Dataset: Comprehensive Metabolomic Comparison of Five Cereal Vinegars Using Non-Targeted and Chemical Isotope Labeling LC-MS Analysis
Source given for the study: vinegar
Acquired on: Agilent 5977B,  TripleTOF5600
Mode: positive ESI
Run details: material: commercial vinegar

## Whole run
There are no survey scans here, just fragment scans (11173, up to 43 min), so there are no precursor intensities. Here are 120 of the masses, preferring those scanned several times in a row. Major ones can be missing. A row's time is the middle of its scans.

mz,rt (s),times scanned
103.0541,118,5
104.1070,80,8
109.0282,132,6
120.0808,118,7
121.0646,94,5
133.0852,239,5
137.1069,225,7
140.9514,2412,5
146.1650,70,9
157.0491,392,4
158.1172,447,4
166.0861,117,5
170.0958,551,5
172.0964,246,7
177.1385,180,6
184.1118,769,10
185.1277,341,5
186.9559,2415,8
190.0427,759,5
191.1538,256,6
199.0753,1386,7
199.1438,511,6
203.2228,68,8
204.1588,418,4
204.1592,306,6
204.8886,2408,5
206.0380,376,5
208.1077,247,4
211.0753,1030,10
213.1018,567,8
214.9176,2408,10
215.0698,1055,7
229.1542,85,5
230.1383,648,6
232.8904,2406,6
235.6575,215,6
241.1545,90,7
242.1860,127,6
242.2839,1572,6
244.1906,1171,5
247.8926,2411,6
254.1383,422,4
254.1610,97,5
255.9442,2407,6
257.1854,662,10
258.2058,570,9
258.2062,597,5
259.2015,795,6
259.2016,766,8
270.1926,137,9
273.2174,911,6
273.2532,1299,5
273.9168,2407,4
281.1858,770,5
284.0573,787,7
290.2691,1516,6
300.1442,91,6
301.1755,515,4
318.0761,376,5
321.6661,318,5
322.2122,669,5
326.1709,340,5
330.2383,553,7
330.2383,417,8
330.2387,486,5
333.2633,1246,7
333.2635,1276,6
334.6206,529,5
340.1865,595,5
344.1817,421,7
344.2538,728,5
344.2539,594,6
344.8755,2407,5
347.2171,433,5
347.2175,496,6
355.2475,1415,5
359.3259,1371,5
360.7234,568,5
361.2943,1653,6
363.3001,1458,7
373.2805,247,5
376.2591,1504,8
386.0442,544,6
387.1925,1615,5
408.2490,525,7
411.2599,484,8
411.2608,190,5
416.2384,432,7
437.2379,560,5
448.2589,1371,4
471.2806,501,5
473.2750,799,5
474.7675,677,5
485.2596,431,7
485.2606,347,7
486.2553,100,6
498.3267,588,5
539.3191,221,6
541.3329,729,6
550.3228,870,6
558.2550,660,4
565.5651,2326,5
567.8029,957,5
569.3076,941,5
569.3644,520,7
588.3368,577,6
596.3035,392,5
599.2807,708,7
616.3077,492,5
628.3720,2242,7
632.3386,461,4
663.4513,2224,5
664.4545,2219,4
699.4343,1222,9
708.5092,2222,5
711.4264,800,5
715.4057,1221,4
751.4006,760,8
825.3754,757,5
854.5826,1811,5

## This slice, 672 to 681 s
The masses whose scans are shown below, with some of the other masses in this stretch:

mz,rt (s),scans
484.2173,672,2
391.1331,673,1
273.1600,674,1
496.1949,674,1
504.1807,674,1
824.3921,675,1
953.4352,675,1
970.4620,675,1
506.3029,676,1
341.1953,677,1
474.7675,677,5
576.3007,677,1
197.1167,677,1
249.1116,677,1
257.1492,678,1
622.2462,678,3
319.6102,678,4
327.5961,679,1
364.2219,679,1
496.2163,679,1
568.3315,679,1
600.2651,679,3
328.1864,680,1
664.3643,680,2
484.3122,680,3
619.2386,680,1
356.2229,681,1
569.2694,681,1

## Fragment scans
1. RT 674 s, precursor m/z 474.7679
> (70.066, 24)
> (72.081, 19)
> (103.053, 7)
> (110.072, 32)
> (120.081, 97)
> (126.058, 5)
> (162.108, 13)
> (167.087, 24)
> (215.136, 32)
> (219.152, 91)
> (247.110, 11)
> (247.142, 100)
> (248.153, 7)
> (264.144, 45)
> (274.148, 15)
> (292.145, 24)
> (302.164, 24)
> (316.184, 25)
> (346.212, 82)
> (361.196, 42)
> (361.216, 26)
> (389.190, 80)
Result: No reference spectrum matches. No confident formula. Fragments with one fitting formula: 120.081 C8H10N+, 72.081 C4H10N+, 70.066 C4H8N+. Commonly read as 120.081 (phenylalanine immonium), 70.066 (proline immonium), though other structures fit.

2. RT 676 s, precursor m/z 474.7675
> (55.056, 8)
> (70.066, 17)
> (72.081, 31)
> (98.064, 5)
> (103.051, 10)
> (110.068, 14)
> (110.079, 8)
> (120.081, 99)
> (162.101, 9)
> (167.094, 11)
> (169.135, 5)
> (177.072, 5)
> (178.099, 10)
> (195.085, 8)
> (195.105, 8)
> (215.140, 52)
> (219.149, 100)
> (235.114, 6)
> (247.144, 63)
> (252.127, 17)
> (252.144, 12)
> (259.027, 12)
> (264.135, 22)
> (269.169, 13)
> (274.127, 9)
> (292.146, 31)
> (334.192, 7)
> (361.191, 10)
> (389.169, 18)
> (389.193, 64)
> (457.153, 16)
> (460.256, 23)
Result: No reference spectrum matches. No confident formula. Fragments with one fitting formula: 120.081 C8H10N+, 72.081 C4H10N+, 70.066 C4H8N+. Commonly read as 120.081 (phenylalanine immonium), 70.066 (proline immonium), though other structures fit.

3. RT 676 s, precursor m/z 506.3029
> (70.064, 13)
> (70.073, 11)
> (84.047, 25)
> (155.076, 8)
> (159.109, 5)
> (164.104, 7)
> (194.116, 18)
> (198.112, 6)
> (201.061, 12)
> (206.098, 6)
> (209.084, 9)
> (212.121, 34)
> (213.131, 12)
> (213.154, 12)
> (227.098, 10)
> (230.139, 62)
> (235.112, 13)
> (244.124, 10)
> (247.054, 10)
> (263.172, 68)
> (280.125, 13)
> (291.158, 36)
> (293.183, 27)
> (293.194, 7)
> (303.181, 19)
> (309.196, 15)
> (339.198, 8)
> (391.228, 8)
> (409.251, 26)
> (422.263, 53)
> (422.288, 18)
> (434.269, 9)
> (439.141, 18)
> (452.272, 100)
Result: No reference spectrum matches. No confident formula. Precursor loses 3 H2O to 452.272. Fragments with one fitting formula: 70.064 C4H8N+.

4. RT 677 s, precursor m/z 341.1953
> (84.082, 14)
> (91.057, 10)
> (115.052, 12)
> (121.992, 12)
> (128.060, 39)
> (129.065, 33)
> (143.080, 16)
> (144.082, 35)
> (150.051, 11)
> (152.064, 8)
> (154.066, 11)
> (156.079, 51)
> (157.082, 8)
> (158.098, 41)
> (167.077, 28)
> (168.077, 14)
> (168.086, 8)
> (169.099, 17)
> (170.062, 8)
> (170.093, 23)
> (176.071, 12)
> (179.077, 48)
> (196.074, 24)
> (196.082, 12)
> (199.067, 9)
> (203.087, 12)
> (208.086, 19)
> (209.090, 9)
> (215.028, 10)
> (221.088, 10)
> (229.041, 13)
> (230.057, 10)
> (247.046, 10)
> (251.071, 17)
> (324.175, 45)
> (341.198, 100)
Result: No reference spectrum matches. No confident formula. Fragments with one fitting formula: 158.098 C11H12N+, 144.082 C10H10N+.

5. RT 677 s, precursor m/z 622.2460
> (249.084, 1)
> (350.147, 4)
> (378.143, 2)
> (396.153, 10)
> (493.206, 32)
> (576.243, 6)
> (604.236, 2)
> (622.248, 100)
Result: Likely formula C29H37N5O9 ([M+Na]+, ion C29H37N5NaO9+). This ion alone may not settle the call.
Annotated peaks: 493.206 C24H30N4NaO6+; 576.243 C28H35N5NaO7+ (CH2O2 lost); 604.236 C29H35N5NaO8+ (H2O lost); 622.248 precursor

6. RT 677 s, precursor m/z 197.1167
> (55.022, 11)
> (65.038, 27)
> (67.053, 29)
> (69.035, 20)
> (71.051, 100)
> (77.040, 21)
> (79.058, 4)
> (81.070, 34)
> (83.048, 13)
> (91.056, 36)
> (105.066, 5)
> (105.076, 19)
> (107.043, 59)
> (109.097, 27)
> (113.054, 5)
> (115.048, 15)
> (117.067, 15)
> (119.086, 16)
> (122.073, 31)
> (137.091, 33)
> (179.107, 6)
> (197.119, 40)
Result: Composition C11H17O3+; not identified further. Much of the strong signal is not assigned to this ion.

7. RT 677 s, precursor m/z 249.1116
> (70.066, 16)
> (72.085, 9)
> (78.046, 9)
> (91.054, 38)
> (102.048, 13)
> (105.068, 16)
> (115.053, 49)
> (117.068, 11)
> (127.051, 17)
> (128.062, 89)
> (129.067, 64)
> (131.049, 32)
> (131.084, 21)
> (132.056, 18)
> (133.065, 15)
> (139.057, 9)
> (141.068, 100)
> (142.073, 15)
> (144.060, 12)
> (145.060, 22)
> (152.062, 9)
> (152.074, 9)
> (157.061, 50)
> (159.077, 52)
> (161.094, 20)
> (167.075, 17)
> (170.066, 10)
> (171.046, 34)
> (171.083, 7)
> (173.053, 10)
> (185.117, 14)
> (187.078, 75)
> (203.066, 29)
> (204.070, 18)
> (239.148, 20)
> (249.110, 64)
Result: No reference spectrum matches. No confident formula. Fragments with one fitting formula: 91.054 C7H7+, 70.066 C4H8N+. Commonly read as 91.054 (benzyl or tropylium), 70.066 (proline immonium), though other structures fit.

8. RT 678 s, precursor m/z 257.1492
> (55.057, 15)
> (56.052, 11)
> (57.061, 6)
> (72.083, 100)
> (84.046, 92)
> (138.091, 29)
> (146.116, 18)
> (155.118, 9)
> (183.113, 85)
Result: Ion formula probably C12H21N2O4+. The call may need more than this one scan.
Annotated peaks: 84.046 C4H6NO+; 138.091 C8H12NO+; 155.118 C8H15N2O+; 183.113 C9H15N2O2+ (C3H6O2 lost)

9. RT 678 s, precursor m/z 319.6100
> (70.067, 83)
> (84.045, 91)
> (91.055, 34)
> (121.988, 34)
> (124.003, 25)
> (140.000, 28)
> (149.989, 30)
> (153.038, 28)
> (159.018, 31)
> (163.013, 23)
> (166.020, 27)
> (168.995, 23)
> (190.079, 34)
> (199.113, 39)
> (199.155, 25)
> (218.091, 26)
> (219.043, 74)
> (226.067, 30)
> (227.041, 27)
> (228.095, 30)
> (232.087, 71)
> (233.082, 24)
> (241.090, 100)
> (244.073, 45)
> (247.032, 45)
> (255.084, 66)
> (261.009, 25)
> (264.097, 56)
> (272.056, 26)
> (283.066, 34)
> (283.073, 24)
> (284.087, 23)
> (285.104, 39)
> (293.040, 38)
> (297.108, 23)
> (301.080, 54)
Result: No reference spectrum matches. No confident formula. Fragments with one fitting formula: 91.055 C7H7+, 84.045 C4H6NO+. Commonly read as 91.055 (benzyl or tropylium), 84.045 (glutamate or glutamine fragment), though other structures fit.

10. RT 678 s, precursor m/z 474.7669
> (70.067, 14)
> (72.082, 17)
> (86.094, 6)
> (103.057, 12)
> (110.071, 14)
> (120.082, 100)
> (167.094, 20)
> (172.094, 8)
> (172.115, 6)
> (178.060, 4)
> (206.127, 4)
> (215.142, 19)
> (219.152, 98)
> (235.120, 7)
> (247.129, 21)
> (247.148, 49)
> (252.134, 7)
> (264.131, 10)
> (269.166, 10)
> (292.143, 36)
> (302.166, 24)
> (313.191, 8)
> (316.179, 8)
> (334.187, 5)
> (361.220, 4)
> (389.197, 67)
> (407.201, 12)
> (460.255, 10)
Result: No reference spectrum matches. No confident formula. Fragments with one fitting formula: 120.082 C8H10N+, 72.082 C4H10N+. Commonly read as 120.082 (phenylalanine immonium), though other structures fit.

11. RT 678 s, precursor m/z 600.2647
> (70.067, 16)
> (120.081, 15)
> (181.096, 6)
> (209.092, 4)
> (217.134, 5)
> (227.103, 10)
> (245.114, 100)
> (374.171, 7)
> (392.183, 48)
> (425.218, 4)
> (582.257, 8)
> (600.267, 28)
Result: Comes out with scan 5, and together they fit one molecule, C29H37N5O9, as [M+Na]+ there and [M+H]+ here. So this ion is probably C29H38N5O9+.
Annotated peaks: 120.081 C8H10N+; 209.092 C10H13N2O3+; 217.134 C13H17N2O+; 227.103 C10H15N2O4+; 245.114 C10H17N2O5+; 374.171 C19H24N3O5+; 582.257 C29H36N5O8+ (H2O lost); 600.267 precursor
Ranked candidates for C29H37N5O9 [M+H]+: O=C(O)CCC(NC(=O)C1CCCN1C(=O)C(Cc1ccccc1)NC(=O)C1CCCN1C(=O)C1CCC(=O)N1)C(=O)O (in silico) 0.15; something else 0.85

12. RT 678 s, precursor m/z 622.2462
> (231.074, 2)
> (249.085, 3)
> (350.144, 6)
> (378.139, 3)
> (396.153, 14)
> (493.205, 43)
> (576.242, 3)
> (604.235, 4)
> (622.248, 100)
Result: Likely formula C29H37N5O9 ([M+Na]+, ion C29H37N5NaO9+). This ion alone may not settle the call.
Annotated peaks: 493.205 C24H30N4NaO6+; 576.242 C28H35N5NaO7+ (CH2O2 lost); 604.235 C29H35N5NaO8+ (H2O lost); 622.248 precursor

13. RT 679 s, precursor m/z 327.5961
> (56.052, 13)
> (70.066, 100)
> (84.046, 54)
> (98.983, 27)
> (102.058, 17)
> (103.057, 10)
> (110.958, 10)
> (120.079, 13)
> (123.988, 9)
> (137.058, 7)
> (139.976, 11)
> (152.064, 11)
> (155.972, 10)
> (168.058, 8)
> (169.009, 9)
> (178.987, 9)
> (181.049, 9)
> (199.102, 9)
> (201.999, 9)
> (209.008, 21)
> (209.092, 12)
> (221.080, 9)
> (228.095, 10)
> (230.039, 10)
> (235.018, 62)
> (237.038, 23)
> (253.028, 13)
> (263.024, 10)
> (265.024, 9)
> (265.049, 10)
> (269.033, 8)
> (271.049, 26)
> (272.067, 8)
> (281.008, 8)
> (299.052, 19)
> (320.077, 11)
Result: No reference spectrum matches. No confident formula. Fragments with one fitting formula: 84.046 C4H6NO+, 70.066 C4H8N+. Commonly read as 84.046 (glutamate or glutamine fragment), 70.066 (proline immonium), though other structures fit.

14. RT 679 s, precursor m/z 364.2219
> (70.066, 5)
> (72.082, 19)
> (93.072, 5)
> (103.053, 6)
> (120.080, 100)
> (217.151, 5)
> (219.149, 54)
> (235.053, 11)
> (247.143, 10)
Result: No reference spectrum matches. Formula candidates: C19H30N3O4+ 0.28. Fragments with one fitting formula: 72.082 C4H10N+.

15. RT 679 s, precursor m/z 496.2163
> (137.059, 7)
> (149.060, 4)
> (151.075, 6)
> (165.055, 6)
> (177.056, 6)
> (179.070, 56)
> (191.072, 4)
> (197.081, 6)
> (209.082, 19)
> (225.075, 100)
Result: Likely formula C24H30O10 ([M+NH4]+, ion C24H34NO10+).
Annotated peaks: 137.059 C8H9O2+; 149.060 C9H9O2+; 151.075 C9H11O2+; 165.055 C9H9O3+; 177.056 C10H9O3+; 179.070 C10H11O3+; 191.072 C11H11O3+; 197.081 C10H13O4+; 209.082 C11H13O4+; 225.075 C11H13O5+

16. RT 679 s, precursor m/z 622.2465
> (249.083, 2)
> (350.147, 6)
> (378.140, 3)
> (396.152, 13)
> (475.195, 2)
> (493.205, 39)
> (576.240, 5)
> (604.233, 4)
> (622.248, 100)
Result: Likely formula C29H37N5O9 ([M+Na]+, ion C29H37N5NaO9+). This ion alone may not settle the call.
Annotated peaks: 493.205 C24H30N4NaO6+; 576.240 C28H35N5NaO7+ (CH2O2 lost); 622.248 precursor

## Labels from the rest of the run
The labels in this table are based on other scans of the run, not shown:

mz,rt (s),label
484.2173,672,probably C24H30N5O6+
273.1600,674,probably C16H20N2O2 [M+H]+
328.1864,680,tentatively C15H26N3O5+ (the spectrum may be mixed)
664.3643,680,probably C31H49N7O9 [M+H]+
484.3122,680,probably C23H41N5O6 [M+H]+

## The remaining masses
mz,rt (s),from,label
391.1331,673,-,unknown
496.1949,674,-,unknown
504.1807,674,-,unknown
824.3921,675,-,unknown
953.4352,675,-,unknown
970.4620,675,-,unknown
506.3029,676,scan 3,unknown
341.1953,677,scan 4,unknown
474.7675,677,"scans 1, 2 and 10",unknown
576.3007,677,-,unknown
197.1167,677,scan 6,probably C11H17O3+ (the spectrum may be mixed)
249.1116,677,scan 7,unknown
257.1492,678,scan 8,tentatively C12H21N2O4+
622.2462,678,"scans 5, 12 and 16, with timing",probably [M+Na]+ of the molecule that gives 600.2651 (C29H37N5O9)
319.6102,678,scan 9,unknown
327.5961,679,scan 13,unknown
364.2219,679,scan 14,unknown
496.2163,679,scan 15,probably C24H30O10 [M+NH4]+
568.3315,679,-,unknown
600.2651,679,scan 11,probably C29H37N5O9 [M+H]+
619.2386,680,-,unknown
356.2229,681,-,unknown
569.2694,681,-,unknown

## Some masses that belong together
- At 679 s, 2 masses probably come from one molecule, C29H37N5O9: 600.2651 [M+H]+ and 622.2462 [M+Na]+.